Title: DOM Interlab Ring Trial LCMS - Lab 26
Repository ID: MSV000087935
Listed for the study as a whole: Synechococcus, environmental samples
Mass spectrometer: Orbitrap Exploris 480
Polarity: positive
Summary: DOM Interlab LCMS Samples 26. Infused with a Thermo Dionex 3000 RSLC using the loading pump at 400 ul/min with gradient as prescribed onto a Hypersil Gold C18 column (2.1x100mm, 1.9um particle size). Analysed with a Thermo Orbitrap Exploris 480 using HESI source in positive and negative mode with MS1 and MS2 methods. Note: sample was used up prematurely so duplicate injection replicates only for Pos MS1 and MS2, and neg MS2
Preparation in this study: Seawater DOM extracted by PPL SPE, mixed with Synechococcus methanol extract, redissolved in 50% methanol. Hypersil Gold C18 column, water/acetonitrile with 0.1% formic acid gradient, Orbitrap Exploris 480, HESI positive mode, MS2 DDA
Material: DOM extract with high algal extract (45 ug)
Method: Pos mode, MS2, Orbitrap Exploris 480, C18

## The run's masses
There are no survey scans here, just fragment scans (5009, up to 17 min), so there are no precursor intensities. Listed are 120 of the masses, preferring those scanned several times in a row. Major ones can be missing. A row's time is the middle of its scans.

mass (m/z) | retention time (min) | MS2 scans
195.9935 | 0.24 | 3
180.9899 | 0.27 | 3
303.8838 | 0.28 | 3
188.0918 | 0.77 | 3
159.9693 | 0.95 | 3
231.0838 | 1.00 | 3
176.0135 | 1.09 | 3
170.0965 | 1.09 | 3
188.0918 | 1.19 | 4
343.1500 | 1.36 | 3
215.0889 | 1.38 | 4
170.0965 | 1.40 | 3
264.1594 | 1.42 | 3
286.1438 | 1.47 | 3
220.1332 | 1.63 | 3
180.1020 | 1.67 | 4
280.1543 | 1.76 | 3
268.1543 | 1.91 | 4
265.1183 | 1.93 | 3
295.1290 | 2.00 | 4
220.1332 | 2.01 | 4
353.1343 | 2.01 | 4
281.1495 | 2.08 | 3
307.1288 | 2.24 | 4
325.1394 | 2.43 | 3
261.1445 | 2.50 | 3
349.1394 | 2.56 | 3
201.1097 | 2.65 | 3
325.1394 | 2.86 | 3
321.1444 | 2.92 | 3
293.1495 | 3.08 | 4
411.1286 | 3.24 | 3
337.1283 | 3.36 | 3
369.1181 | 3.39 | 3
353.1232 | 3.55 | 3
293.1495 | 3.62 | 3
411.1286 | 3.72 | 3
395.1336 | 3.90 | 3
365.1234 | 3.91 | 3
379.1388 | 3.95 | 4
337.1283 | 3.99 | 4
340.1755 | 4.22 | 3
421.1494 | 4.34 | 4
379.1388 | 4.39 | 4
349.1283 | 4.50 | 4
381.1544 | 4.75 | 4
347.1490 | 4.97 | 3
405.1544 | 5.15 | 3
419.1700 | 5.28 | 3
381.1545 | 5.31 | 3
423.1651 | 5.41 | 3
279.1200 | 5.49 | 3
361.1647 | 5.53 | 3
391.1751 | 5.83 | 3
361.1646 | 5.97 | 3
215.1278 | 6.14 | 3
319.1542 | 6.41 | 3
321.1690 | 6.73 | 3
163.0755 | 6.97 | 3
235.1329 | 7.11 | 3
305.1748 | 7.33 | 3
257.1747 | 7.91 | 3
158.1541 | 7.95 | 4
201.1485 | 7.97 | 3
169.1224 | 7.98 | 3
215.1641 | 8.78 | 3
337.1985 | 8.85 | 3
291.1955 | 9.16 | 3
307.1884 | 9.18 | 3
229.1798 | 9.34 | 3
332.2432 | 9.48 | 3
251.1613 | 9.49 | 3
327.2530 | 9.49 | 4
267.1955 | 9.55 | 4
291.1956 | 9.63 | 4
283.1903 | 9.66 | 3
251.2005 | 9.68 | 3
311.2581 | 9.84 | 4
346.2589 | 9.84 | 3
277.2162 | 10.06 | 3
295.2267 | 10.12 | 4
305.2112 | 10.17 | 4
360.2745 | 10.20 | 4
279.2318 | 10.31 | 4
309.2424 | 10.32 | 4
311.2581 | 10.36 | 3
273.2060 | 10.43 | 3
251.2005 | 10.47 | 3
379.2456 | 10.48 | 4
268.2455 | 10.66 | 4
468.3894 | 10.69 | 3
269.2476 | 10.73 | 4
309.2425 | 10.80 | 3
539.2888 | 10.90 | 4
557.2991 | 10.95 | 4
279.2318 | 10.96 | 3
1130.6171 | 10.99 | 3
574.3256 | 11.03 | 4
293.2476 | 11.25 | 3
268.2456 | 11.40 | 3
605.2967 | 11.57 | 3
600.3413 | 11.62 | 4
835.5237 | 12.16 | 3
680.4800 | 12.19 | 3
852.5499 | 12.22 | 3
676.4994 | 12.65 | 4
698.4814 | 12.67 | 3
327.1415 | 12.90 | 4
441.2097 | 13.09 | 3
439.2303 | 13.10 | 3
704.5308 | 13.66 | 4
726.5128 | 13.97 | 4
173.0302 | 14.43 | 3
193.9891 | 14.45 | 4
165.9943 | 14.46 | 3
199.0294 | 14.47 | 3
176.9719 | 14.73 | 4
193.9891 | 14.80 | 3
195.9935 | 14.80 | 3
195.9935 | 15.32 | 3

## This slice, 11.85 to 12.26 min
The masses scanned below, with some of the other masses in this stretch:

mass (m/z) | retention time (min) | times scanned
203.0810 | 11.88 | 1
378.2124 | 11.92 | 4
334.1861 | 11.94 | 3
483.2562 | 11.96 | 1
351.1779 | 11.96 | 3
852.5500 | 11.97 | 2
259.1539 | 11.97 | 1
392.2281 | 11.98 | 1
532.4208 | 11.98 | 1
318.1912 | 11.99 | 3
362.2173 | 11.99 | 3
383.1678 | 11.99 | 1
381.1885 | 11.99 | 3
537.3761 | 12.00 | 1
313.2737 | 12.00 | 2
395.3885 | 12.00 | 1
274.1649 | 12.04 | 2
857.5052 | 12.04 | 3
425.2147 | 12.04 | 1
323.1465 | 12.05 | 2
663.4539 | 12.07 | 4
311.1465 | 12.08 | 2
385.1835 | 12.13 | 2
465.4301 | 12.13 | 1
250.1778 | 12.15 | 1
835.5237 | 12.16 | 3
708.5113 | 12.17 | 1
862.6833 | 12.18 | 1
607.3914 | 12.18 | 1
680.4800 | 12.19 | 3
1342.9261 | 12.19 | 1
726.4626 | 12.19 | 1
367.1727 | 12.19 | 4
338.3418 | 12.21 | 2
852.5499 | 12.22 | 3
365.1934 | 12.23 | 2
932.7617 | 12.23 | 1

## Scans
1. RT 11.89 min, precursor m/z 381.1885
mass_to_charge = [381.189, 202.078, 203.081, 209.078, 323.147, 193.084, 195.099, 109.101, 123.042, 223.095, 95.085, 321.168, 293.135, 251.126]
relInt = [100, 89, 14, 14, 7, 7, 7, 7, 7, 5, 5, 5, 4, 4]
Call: Likely formula C18H30O7 ([M+Na]+, ion C18H30NaO7+).

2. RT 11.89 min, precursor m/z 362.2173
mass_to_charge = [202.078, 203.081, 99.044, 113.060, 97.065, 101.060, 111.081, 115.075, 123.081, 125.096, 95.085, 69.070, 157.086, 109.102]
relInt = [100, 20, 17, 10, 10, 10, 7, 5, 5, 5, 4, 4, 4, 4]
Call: Best ion formula, uncertain: C17H32NO7+. This ion alone may not settle the call. Much of the strong signal is not assigned to this ion.

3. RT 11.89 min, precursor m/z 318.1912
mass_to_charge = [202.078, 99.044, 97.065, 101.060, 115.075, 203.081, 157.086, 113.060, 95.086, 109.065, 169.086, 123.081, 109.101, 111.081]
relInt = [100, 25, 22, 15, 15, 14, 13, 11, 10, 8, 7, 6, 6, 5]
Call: Best ion formula, uncertain: C15H28NO6+. This spectrum alone may not be enough to confirm it. Much of the strong signal is not assigned to this ion.

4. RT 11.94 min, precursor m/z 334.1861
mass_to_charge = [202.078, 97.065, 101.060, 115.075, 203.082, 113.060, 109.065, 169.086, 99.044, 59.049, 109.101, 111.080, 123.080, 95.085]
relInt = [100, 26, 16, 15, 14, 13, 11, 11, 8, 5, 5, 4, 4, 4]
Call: Best ion formula, uncertain: C15H28NO7+. This ion alone may not settle the call.

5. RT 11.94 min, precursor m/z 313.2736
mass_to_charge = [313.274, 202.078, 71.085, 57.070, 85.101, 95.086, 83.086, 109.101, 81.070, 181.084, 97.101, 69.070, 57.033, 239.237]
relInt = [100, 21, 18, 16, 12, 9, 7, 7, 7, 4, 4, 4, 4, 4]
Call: Composition C19H37O3+; not identified further. Confidence 0.94.
Fragment ions: m/z 313.274 precursor; m/z 239.237 C16H31O+ loss of C3H6O2; m/z 109.101 C8H13+; m/z 97.101 C7H13+; m/z 95.086 C7H11+; m/z 85.101 C6H13+; m/z 83.086 C6H11+; m/z 81.070 C6H9+; m/z 71.085 C5H11+; m/z 69.070 C5H9+; m/z 57.070 C4H9+; m/z 57.033 C3H5O+

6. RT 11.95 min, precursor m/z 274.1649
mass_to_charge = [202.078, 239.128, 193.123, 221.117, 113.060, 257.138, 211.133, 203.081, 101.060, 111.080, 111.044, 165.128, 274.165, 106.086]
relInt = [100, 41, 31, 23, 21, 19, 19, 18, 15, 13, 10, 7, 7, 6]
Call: Likely formula C13H20O5 ([M+NH4]+, ion C13H24NO5+). Confidence 0.88.
Fragment ions: m/z 274.165 precursor; m/z 257.138 C13H21O5+ loss of NH3; m/z 239.128 C13H19O4+ loss of H2O + NH3; m/z 221.117 C13H17O3+ loss of 2 H2O + NH3; m/z 211.133 C12H19O3+ loss of CH5NO2; m/z 193.123 C12H17O2+; m/z 165.128 C11H17O+ loss of C2H7NO4; m/z 113.060 C6H9O2+ loss of C7H15NO3; m/z 111.080 C7H11O+ loss of C6H13NO4; m/z 111.044 C6H7O2+ loss of C7H17NO3; m/z 101.060 C5H9O2+ loss of C8H15NO3

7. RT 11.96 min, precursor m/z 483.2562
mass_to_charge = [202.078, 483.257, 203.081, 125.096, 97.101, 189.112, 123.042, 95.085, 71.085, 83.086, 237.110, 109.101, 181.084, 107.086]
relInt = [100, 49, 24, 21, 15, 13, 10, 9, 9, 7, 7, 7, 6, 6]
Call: By mass alone: 125.096 C8H13O+, 109.101 C8H13+, 107.086 C8H11+, 97.101 C7H13+, 95.085 C7H11+, 83.086 C6H11+, 71.085 C5H11+.

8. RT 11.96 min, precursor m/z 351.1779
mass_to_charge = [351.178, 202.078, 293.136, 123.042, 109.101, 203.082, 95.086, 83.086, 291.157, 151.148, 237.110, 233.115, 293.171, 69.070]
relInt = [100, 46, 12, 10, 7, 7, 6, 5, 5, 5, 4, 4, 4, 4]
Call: Best ion formula, uncertain: C17H28NaO6+.

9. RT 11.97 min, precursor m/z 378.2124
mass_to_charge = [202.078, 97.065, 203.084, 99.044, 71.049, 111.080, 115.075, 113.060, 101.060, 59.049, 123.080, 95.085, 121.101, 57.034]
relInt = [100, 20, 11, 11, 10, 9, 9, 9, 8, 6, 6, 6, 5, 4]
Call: Best ion formula, uncertain: C17H32NO8+. Confidence 0.59.
Ranked candidates for C17H28O8 [M+NH4]+: 0.19 C(OCC(COCC1CO1)(COCC1CO1)COCC1CO1)C1CO1; 0.81 none of these
Fragment ions: m/z 115.075 C6H11O2+; m/z 113.060 C6H9O2+; m/z 111.080 C7H11O+; m/z 101.060 C5H9O2+; m/z 99.044 C5H7O2+; m/z 97.065 C6H9O+; m/z 95.085 C7H11+; m/z 71.049 C4H7O+; m/z 59.049 C3H7O+; m/z 57.034 C3H5O+

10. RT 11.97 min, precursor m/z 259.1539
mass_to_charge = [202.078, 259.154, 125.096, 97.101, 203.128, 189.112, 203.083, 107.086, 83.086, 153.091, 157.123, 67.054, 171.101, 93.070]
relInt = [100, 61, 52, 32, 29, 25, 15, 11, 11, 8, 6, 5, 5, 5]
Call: Losses from the precursor: C6H10O5 to 97.101. By mass alone: 171.101 C9H15O3+, 157.123 C9H17O2+, 153.091 C9H13O2+, 125.096 C8H13O+, 107.086 C8H11+, 97.101 C7H13+, 93.070 C7H9+, 83.086 C6H11+, 67.054 C5H7+.

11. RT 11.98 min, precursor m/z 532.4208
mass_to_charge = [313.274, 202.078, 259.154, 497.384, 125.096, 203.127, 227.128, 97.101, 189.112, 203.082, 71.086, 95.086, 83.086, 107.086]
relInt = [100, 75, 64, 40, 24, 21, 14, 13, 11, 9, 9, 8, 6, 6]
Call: Likely formula C29H54O7 ([M+NH4]+, ion C29H58NO7+). Confidence 0.97.
Ranked candidates for C29H54O7 [M+NH4]+: 0.05 CCCCCCCCCCCCCCCC(=O)OCC(CO)OC(=O)CCCCCCCC(=O)OC (in silico); 0.05 CCCCCCCCCCCCCCCC(=O)OC(CO)COC(=O)CCCCCCCC(=O)OC (in silico); 0.90 none of these
Fragment ions: m/z 497.384 C29H53O6+ loss of H2O + NH3; m/z 313.274 C19H37O3+; m/z 259.154 C13H23O5+; m/z 227.128 C12H19O4+; m/z 203.127 C10H19O4+; m/z 189.112 C9H17O4+; m/z 125.096 C8H13O+; m/z 107.086 C8H11+; m/z 97.101 C7H13+; m/z 95.086 C7H11+; m/z 83.086 C6H11+; m/z 71.086 C5H11+

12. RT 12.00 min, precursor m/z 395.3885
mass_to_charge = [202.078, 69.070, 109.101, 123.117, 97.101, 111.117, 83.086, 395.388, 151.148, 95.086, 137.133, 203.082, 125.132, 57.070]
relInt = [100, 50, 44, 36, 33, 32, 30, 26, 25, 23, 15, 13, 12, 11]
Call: Likely formula C26H50O2 ([M+H]+, ion C26H51O2+). Confidence 0.90.
Fragment ions: m/z 395.388 precursor; m/z 151.148 C11H19+; m/z 137.133 C10H17+; m/z 125.132 C9H17+; m/z 123.117 C9H15+; m/z 111.117 C8H15+; m/z 109.101 C8H13+; m/z 97.101 C7H13+; m/z 95.086 C7H11+; m/z 83.086 C6H11+; m/z 69.070 C5H9+; m/z 57.070 C4H9+

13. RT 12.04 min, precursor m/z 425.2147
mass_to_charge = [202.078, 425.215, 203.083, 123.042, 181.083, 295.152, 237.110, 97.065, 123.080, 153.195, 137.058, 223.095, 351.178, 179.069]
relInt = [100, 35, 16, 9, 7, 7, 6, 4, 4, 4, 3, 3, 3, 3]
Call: Best ion formula, uncertain: C20H34NaO8+. This spectrum alone may not be enough to confirm it. Confidence 0.64.
Fragment ions: m/z 425.215 precursor; m/z 295.152 C14H24NaO5+ loss of C6H10O3; m/z 237.110 C11H18NaO4+ loss of C9H16O4; m/z 181.083 C8H14NaO3+; m/z 123.042 C5H8NaO2+; m/z 97.065 C6H9O+

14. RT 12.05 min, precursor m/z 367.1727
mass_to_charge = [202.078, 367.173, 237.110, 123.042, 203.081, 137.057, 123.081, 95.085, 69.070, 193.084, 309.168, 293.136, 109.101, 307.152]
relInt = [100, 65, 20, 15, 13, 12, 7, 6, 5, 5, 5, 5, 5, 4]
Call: Likely formula C17H28O7 ([M+Na]+, ion C17H28NaO7+).

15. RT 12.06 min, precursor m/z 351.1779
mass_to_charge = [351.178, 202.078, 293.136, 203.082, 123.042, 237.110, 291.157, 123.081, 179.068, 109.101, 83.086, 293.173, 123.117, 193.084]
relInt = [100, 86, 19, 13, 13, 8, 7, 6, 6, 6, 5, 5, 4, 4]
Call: Best ion formula, uncertain: C17H28NaO6+.

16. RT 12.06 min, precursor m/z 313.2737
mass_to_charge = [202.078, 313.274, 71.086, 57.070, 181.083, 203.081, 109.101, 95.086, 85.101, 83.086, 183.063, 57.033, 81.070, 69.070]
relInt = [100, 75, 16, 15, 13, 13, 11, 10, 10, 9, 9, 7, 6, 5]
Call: Composition C19H37O3+; not identified further.

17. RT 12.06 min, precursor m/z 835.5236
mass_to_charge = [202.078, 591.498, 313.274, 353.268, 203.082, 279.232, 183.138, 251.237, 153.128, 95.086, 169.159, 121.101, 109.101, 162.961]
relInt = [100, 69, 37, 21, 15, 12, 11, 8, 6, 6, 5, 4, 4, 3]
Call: By mass alone: 153.128 C10H17O+, 95.086 C7H11+.

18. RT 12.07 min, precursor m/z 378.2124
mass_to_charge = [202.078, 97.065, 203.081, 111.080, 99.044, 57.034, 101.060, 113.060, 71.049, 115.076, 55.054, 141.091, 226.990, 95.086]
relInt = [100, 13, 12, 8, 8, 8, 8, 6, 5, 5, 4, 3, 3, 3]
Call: Best ion formula, uncertain: C17H32NO8+. Confidence 0.59.
Ranked candidates for C17H28O8 [M+NH4]+: 0.19 C(OCC(COCC1CO1)(COCC1CO1)COCC1CO1)C1CO1; 0.81 none of these
Fragment ions: m/z 115.076 C6H11O2+; m/z 113.060 C6H9O2+; m/z 111.080 C7H11O+; m/z 101.060 C5H9O2+; m/z 99.044 C5H7O2+; m/z 97.065 C6H9O+; m/z 71.049 C4H7O+; m/z 57.034 C3H5O+

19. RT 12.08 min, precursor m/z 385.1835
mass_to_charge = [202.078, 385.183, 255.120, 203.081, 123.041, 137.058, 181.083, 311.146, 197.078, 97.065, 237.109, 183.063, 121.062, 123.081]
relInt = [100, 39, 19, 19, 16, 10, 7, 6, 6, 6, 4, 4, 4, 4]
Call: Best ion formula, uncertain: C17H30NaO8+.

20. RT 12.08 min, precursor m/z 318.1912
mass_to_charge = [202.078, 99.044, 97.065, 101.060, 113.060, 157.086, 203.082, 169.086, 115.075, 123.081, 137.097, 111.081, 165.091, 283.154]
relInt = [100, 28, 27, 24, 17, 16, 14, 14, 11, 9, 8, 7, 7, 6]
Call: Best ion formula, uncertain: C15H28NO6+. This spectrum alone may not be enough to confirm it. Confidence 0.82.
Fragment ions: m/z 283.154 C15H23O5+ loss of H2O + NH3; m/z 169.086 C9H13O3+ loss of C6H15NO3; m/z 165.091 C10H13O2+; m/z 157.086 C8H13O3+ loss of C7H15NO3; m/z 137.097 C9H13O+ loss of C6H15NO5; m/z 115.075 C6H11O2+; m/z 113.060 C6H9O2+; m/z 111.081 C7H11O+; m/z 101.060 C5H9O2+; m/z 99.044 C5H7O2+; m/z 97.065 C6H9O+

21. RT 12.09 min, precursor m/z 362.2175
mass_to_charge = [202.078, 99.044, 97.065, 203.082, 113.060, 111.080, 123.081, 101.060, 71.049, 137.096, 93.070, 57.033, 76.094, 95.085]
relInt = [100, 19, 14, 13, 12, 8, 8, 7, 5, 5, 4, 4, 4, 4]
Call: Best ion formula, uncertain: C17H32NO7+. This ion alone may not settle the call. Much of the strong signal is not assigned to this ion.

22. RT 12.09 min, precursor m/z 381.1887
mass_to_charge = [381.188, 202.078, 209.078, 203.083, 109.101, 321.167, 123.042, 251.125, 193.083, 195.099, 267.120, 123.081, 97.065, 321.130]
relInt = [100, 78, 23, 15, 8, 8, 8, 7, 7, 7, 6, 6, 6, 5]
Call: Likely formula C18H30O7 ([M+Na]+, ion C18H30NaO7+).

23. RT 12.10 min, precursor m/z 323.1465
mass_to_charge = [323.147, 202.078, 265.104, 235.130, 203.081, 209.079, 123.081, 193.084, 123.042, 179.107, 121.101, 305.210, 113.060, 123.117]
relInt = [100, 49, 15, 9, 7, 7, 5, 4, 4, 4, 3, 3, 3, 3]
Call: Best ion formula, uncertain: C15H24NaO6+.

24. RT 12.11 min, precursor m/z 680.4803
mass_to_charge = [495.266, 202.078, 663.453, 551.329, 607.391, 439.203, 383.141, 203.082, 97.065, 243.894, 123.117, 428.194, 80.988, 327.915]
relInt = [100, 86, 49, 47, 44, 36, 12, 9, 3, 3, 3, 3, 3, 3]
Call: Best ion formula, uncertain: C42H67NO4P+. Confidence 0.78.
Fragment ions: m/z 663.453 C42H64O4P+ loss of NH3; m/z 607.391 C38H56O4P+ loss of C4H11N; m/z 551.329 C34H48O4P+ loss of C8H19N; m/z 495.266 C30H40O4P+ loss of C12H27N; m/z 439.203 C26H32O4P+; m/z 383.141 C22H24O4P+

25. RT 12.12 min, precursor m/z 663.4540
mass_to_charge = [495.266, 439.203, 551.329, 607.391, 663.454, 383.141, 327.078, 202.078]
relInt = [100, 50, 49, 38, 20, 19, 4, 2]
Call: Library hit: Tris(2,4-di-tert-butylphenyl)phosphate; C42H63O4P; [M+H]+; c1cc(C(C)(C)C)cc(C(C)(C)C)c1OP(=O)(Oc1ccc(C(C)(C)C)cc1C(C)(C)C)Oc1ccc(C(C)(C)C)cc1C(C)(C)C.
Fragment ions: m/z 663.454 precursor; m/z 607.391 C38H56O4P+ loss of C4H8; m/z 551.329 C34H48O4P+ loss of C8H16; m/z 495.266 C30H40O4P+ loss of C12H24; m/z 439.203 C26H32O4P+; m/z 383.141 C22H24O4P+

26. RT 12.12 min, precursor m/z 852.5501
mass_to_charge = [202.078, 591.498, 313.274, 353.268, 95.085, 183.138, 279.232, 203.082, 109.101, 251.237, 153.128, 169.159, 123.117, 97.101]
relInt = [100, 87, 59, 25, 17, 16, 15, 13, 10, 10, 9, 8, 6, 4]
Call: By mass alone: 169.159 C11H21O+, 153.128 C10H17O+, 109.101 C8H13+, 95.085 C7H11+.

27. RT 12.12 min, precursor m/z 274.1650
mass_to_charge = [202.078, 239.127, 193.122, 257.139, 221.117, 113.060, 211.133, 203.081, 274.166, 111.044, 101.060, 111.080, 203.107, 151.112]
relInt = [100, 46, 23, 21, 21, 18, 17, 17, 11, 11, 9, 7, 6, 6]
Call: Likely formula C13H20O5 ([M+NH4]+, ion C13H24NO5+). Confidence 0.88.
Fragment ions: m/z 274.166 precursor; m/z 257.139 C13H21O5+ loss of NH3; m/z 239.127 C13H19O4+ loss of H2O + NH3; m/z 221.117 C13H17O3+ loss of 2 H2O + NH3; m/z 211.133 C12H19O3+ loss of CH5NO2; m/z 203.107 C13H15O2+; m/z 193.122 C12H17O2+; m/z 151.112 C10H15O+ loss of C3H9NO4; m/z 113.060 C6H9O2+ loss of C7H15NO3; m/z 111.080 C7H11O+ loss of C6H13NO4; m/z 111.044 C6H7O2+ loss of C7H17NO3; m/z 101.060 C5H9O2+ loss of C8H15NO3

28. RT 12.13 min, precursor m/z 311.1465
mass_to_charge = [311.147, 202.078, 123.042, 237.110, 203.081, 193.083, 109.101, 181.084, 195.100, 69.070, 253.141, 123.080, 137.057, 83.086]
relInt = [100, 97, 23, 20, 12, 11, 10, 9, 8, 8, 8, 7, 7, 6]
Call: Best ion formula, uncertain: C14H24NaO6+.

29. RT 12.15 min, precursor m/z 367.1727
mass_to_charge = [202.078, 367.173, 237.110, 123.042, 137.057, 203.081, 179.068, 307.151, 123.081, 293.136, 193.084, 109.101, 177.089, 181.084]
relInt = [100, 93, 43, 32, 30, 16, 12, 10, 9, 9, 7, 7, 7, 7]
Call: Likely formula C17H28O7 ([M+Na]+, ion C17H28NaO7+). Confidence 0.89.
Fragment ions: m/z 367.173 precursor; m/z 307.151 C15H24NaO5+ loss of C2H4O2; m/z 293.136 C14H22NaO5+ loss of C3H6O2; m/z 237.110 C11H18NaO4+ loss of C6H10O3; m/z 193.084 C9H14NaO3+ loss of C8H14O4; m/z 181.084 C8H14NaO3+ loss of C9H14O4; m/z 179.068 C8H12NaO3+ loss of C9H16O4; m/z 177.089 C9H14NaO2+ loss of C8H14O5; m/z 137.057 C6H10NaO2+; m/z 123.042 C5H8NaO2+; m/z 109.101 C8H13+

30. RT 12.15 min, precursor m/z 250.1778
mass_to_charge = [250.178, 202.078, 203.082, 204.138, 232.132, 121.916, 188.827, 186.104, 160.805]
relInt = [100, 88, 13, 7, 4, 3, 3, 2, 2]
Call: Composition C13H25NNaO2+; not identified further. This ion alone may not settle the call.

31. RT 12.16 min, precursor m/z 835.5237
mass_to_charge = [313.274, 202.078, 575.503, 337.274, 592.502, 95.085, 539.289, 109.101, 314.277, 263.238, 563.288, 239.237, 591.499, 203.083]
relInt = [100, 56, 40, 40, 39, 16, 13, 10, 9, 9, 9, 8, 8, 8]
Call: By mass alone: 109.101 C8H13+, 95.085 C7H11+.

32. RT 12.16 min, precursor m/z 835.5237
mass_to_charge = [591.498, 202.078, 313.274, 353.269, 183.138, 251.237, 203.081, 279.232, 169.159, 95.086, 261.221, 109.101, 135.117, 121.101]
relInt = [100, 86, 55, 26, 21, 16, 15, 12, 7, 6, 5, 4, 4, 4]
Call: By mass alone: 169.159 C11H21O+, 95.086 C7H11+.

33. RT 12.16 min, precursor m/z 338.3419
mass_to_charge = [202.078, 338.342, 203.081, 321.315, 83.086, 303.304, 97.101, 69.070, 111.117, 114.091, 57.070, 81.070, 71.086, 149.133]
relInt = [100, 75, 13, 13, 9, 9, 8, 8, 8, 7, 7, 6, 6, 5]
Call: Composition C22H44NO+; not identified further.

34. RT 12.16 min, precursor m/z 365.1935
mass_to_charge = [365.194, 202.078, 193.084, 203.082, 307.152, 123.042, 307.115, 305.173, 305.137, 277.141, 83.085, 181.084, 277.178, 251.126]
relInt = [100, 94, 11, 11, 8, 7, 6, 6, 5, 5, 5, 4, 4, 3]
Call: Best ion formula, uncertain: C18H30NaO6+. This spectrum alone may not be enough to confirm it.

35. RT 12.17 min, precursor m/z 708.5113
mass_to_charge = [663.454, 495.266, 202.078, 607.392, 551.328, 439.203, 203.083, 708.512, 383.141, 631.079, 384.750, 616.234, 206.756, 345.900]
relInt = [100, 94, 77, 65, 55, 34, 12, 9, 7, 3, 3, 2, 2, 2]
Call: Ranked ion formulas (unconfirmed): C44H71NO4P+ 0.21. Losses from the precursor: C2H7N to 663.454.

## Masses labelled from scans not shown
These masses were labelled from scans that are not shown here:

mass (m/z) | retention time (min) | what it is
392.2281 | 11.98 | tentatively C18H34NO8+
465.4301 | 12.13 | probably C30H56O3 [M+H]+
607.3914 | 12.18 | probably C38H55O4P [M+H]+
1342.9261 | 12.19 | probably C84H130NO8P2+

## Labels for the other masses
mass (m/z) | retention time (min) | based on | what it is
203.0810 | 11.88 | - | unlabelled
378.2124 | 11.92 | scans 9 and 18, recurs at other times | tentatively C17H32NO8+ (perhaps background, or a peak's tail)
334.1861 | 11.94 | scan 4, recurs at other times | tentatively C15H28NO7+ (perhaps background, or a peak's tail)
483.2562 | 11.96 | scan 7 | unlabelled
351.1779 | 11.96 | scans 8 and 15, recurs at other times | tentatively C17H28NaO6+ (perhaps background, or a peak's tail)
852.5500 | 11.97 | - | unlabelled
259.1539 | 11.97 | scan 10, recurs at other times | unlabelled (perhaps background, or a peak's tail)
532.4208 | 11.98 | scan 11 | probably C29H54O7 [M+NH4]+
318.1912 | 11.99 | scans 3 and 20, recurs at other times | tentatively C15H28NO6+ (the spectrum may be mixed) (perhaps background, or a peak's tail)
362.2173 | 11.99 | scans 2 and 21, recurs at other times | tentatively C17H32NO7+ (the spectrum may be mixed) (perhaps background, or a peak's tail)
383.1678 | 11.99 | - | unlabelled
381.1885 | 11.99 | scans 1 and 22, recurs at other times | probably C18H30O7 [M+Na]+ (perhaps background, or a peak's tail)
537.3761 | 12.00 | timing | probably [M+Na]+ of the molecule that gives 532.4208 (C29H54O7)
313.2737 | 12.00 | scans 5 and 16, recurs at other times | C19H37O3+ (perhaps background, or a peak's tail)
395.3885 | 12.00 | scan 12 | probably C26H50O2 [M+H]+
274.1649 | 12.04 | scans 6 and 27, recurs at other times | probably C13H20O5 [M+NH4]+ (perhaps background, or a peak's tail)
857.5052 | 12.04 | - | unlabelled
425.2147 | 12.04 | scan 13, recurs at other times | tentatively C20H34NaO8+ (perhaps background, or a peak's tail)
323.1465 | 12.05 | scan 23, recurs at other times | tentatively C15H24NaO6+ (perhaps background, or a peak's tail)
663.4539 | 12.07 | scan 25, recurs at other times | putatively Tris(2,4-di-tert-butylphenyl)phosphate, C42H63O4P [M+H]+, usually a lab contaminant (perhaps background, or a peak's tail)
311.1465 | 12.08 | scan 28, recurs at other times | tentatively C14H24NaO6+ (perhaps background, or a peak's tail)
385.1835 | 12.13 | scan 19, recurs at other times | tentatively C17H30NaO8+ (perhaps background, or a peak's tail)
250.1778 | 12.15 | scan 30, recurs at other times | probably C13H25NNaO2+ (perhaps background, or a peak's tail)
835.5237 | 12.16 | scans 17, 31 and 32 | unlabelled
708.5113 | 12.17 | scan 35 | unlabelled
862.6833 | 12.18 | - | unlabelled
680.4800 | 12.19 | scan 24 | tentatively C42H67NO4P+
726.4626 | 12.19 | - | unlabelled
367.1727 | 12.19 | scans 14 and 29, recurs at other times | probably C17H28O7 [M+Na]+ (perhaps background, or a peak's tail)
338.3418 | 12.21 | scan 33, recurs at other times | probably C22H44NO+ (perhaps background, or a peak's tail)
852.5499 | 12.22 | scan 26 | unlabelled
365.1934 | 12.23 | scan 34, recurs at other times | tentatively C18H30NaO6+ (perhaps background, or a peak's tail)
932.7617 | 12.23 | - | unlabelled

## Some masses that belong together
- At 11.98 min, 2 masses probably come from one molecule, C29H54O7: 532.4208 [M+NH4]+ and 537.3761 [M+Na]+.